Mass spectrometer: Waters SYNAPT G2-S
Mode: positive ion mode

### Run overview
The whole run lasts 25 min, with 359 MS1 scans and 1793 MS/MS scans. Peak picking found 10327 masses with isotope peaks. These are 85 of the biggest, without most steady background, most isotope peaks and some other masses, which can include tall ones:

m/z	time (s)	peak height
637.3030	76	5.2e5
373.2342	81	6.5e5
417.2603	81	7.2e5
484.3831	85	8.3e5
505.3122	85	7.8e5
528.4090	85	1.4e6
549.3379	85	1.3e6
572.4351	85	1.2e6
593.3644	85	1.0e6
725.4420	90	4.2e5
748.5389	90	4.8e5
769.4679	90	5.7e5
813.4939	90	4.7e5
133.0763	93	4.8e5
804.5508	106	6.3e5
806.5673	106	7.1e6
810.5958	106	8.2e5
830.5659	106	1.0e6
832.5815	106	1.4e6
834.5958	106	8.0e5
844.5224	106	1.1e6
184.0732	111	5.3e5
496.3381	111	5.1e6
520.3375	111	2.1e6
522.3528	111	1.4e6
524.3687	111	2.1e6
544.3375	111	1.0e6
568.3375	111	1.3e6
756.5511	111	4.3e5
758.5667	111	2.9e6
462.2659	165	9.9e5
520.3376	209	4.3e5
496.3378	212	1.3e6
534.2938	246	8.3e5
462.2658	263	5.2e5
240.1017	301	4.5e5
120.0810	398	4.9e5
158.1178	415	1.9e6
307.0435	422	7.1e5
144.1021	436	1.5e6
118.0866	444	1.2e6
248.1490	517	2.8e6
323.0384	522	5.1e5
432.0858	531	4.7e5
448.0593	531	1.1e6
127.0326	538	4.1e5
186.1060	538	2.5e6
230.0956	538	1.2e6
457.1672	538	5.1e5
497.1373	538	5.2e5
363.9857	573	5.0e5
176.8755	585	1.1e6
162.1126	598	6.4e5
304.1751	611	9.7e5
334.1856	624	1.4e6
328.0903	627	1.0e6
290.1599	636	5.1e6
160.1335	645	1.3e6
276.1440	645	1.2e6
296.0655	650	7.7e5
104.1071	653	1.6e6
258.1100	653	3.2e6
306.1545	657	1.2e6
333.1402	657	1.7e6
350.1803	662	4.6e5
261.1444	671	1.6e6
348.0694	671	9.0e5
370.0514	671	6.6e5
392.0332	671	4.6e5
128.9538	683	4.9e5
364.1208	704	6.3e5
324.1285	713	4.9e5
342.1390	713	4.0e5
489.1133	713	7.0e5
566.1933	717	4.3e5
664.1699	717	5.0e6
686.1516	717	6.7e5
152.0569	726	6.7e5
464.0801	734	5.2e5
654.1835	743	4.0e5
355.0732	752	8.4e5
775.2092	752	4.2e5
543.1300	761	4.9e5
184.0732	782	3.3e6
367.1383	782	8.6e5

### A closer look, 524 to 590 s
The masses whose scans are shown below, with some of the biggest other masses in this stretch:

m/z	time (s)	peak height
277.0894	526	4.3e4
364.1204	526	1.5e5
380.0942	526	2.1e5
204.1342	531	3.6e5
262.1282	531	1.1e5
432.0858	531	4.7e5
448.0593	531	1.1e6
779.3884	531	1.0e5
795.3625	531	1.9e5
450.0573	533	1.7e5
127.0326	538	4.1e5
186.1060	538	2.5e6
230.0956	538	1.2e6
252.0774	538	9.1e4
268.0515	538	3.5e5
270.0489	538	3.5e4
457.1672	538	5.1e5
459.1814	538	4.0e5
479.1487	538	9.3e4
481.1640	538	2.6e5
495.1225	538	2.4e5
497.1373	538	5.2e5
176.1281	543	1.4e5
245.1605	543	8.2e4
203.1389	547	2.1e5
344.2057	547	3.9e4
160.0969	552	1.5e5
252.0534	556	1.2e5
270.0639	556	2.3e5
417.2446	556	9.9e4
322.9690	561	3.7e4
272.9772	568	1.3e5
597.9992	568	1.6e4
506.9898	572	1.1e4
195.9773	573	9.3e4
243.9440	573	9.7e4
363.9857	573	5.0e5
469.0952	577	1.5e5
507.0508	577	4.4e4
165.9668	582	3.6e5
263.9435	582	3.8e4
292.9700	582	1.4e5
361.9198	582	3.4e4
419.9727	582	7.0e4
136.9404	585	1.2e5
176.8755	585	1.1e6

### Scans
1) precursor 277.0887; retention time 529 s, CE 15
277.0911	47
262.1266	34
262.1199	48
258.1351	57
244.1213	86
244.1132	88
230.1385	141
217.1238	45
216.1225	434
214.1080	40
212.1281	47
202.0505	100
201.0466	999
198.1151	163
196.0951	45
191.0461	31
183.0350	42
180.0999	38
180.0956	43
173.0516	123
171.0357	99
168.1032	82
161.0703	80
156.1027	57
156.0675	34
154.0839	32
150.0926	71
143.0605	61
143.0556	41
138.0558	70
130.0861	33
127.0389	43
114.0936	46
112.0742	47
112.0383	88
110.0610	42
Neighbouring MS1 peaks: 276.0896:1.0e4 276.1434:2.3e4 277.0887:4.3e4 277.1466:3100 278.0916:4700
Unassigned.

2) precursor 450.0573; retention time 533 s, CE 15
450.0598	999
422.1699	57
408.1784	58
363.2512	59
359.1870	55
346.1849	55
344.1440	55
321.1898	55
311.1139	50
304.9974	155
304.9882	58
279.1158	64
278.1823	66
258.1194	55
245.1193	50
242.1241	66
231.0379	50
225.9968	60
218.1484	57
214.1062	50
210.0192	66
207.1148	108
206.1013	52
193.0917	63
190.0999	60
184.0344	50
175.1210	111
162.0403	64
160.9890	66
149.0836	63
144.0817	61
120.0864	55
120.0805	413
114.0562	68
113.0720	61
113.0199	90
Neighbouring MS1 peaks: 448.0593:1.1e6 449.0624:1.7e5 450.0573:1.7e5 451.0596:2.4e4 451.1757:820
By mass alone: 144.0817 C10H10N+, 120.0805 C8H10N+. Possible markers: 120.0805 (phenylalanine immonium).

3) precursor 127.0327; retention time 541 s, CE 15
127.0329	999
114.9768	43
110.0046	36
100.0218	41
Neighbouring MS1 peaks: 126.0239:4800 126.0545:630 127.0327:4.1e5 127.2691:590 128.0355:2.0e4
Ion formula probably C5H7N2S+. May be an in-source fragment.

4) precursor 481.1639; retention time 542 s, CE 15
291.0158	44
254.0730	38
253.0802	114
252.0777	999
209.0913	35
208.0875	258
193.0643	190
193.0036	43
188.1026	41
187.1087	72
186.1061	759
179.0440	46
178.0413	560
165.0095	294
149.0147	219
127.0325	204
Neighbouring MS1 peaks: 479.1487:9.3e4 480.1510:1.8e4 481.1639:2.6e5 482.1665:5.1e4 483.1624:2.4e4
Ion formula probably C18H30N6NaO4S2+. This ion alone may not settle the call.
Fragment ions:
291.0158 C9H8N4NaO4S+ (loss of C9H22N2S)
188.1026 C7H14N3O3+
186.1061 C8H16N3S+
178.0413 C6H9N3NaS+
165.0095 C5H6N2NaOS+
149.0147 C5H6N2NaS+
127.0325 C5H7N2S+

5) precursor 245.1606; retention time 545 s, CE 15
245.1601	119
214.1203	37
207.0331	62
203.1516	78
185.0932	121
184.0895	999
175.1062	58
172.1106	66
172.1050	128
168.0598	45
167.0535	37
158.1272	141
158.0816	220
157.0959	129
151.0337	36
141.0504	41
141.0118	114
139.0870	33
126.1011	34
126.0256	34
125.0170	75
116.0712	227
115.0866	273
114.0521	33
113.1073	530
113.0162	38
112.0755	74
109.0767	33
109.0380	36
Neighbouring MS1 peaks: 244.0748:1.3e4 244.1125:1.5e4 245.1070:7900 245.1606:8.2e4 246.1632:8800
Ion formula probably C10H21N4O3+. The call may need more than this one scan.

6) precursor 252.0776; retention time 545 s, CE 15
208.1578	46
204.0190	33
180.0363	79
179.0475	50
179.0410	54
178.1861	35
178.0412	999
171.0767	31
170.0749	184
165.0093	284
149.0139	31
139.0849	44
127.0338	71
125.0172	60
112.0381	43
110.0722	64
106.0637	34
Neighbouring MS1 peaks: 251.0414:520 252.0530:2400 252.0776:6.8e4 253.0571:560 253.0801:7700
Elutes with scan 4, which has this ion among its fragments, so it may be a piece broken off in the ion source. From this scan alone: Tentatively Ergothioneine, C[N+](C)(C)C(Cc1cnc([S-])[nH]1)C(=O)O (C9H15N3O2S, [M+Na]+). This ion alone may not settle the call.
Fragment ions:
178.0412 C6H9N3NaS+ (loss of C3H6O2)
170.0749 C7H12N3S+ (loss of C2H3NaO2)
165.0093 C5H6N2NaOS+ (loss of C4H9NO)
139.0849 C5H12N2NaO+ (loss of C4H3NOS)
125.0172 C5H5N2S+ (loss of C4H10NNaO2)
110.0722 C5H8N3+ (loss of C4H7NaO2S)

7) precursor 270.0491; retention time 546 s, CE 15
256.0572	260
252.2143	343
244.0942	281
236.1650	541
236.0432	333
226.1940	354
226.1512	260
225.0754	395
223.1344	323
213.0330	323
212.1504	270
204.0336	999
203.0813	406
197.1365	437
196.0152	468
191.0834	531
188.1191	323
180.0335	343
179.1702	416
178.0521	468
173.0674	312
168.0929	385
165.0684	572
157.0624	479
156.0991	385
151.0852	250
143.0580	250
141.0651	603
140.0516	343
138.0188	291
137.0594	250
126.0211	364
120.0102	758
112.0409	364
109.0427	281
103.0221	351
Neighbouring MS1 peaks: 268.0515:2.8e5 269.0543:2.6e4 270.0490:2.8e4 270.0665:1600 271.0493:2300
Unassigned.

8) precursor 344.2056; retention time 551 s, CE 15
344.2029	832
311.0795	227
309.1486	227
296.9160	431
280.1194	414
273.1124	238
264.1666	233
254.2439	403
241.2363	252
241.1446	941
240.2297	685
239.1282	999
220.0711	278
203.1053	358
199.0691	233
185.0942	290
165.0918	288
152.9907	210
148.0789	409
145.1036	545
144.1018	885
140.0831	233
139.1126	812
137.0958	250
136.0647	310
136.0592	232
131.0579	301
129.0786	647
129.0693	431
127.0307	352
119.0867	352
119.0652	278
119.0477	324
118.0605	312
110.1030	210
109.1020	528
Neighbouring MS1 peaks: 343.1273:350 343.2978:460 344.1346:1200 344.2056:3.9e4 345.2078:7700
Ranked ion formulas (unconfirmed): C17H30NO6+ 0.62. Assuming C17H30NO6+: fragments: 241.1446 C13H21O4+, 239.1282 C13H19O4+, 165.0918 C10H13O2+, 139.1126 C9H15O+, 137.0958 C9H13O+, 129.0693 C10H9+, 109.1020 C8H13+.

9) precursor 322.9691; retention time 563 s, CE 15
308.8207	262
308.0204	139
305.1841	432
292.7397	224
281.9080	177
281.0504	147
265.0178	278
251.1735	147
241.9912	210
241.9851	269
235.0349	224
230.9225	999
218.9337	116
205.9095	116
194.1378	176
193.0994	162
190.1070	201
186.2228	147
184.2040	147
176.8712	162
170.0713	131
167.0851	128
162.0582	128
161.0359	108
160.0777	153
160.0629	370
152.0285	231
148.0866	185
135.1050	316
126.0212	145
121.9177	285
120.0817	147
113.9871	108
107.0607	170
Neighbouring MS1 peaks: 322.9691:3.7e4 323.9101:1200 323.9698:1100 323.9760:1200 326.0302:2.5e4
By mass alone: 120.0817 C8H10N+, 107.0607 C6H7N2+.

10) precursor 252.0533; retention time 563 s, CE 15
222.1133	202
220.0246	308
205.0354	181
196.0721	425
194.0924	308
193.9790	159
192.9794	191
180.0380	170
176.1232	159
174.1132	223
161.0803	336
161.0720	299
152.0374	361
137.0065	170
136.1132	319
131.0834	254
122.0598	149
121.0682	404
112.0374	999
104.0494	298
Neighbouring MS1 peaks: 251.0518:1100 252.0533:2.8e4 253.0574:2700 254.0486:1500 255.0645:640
Composition C8H14NO6S+; not identified further. This ion alone may not settle the call.

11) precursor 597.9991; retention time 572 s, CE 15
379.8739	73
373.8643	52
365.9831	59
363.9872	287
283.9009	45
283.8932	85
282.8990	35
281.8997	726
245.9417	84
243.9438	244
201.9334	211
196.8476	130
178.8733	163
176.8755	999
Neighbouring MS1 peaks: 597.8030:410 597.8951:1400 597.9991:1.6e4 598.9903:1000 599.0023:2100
Reads as inorganic or metal-containing ion.

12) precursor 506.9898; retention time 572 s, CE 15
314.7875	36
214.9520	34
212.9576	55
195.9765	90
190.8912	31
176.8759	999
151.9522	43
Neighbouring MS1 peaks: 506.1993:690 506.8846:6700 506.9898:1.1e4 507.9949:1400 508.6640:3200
Reads as inorganic or metal-containing ion.

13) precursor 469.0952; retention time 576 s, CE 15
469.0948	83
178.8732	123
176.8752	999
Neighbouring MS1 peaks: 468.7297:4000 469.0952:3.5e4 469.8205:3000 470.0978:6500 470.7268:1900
Reads as inorganic or metal-containing ion.

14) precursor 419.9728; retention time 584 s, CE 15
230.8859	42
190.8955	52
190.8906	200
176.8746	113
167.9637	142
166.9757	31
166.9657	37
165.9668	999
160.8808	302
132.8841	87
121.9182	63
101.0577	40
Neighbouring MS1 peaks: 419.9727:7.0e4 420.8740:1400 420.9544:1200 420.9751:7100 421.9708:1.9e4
Reads as inorganic or metal-containing ion.

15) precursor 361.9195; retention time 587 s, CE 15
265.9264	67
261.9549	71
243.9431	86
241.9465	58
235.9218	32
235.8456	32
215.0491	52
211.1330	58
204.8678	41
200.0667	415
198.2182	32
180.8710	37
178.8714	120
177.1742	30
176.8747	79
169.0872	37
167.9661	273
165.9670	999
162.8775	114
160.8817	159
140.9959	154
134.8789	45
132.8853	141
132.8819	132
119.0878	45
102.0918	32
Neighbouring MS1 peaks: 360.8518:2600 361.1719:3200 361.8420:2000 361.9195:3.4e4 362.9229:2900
Reads as inorganic or metal-containing ion. This scan alone may not settle the call.

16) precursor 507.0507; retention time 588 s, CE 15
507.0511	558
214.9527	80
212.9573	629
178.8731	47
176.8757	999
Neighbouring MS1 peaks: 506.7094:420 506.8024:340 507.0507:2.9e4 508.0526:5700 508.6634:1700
Reads as inorganic or metal-containing ion.

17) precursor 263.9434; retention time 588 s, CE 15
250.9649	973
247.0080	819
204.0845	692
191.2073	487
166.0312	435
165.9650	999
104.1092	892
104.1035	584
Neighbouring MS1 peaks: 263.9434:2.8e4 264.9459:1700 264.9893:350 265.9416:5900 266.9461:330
Ion formula probably C4H5NNaO7P2+. This scan alone may not settle the call. Much of the strong signal is not assigned to this ion.

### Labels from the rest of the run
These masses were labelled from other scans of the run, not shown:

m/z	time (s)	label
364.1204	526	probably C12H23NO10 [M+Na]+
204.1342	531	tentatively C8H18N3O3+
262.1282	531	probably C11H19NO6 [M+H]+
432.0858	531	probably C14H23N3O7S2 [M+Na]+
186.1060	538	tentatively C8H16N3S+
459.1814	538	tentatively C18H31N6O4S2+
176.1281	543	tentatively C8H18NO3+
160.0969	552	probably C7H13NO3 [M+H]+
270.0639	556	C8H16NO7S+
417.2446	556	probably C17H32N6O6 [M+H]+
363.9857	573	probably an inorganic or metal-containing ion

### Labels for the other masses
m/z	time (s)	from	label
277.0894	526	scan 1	unassigned
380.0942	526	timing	probably [M+K]+ of the molecule that gives 364.1204 (C12H23NO10)
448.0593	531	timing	probably [M+K]+ of the molecule that gives 432.0858 (C14H23N3O7S2)
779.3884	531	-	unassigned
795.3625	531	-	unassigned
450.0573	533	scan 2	unassigned
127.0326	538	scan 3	tentatively C5H7N2S+
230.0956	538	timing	probably [M+H]+ of the molecule that gives 252.0774 (tentatively Ergothioneine)
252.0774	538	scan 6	tentatively Ergothioneine, C9H15N3O2S [M+Na]+
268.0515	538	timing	probably [M+K]+ of the molecule that gives 252.0774 (tentatively Ergothioneine)
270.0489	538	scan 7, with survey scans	probably an isotope peak of 268.0515
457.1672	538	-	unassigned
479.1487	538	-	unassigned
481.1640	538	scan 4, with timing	probably [2M+Na]+ of the molecule that gives 252.0774 (tentatively Ergothioneine)
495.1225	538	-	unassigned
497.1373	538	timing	probably [M+K]+ of the molecule that gives 459.1814 (tentatively C18H30N6O4S2)
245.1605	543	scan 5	tentatively C10H21N4O3+
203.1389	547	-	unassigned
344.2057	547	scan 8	unassigned
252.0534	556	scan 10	probably C8H14NO6S+
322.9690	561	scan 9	unassigned
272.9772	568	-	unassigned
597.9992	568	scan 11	probably an inorganic or metal-containing ion
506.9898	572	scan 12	probably an inorganic or metal-containing ion
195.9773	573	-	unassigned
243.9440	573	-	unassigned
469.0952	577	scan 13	probably an inorganic or metal-containing ion
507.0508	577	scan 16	probably an inorganic or metal-containing ion
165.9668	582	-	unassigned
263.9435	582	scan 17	tentatively C4H5NNaO7P2+ (the spectrum may be mixed)
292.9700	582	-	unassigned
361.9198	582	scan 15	probably an inorganic or metal-containing ion
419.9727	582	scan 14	probably an inorganic or metal-containing ion
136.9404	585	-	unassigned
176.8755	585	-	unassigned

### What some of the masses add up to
- At 526 s, 2 masses probably come from one molecule, C12H23NO10: 364.1204 [M+Na]+ and 380.0942 [M+K]+.
- At 531 s, 2 masses probably come from one molecule, C14H23N3O7S2: 432.0858 [M+Na]+ and 448.0593 [M+K]+.
- At 538 s, 4 masses probably come from one molecule, tentatively Ergothioneine (C9H15N3O2S): 252.0774 [M+Na]+, 230.0956 [M+H]+, 268.0515 [M+K]+ and 481.1640 [2M+Na]+.
- At 538 s, 2 masses probably come from one molecule, C18H30N6O4S2: 459.1814 [M+H]+ and 497.1373 [M+K]+.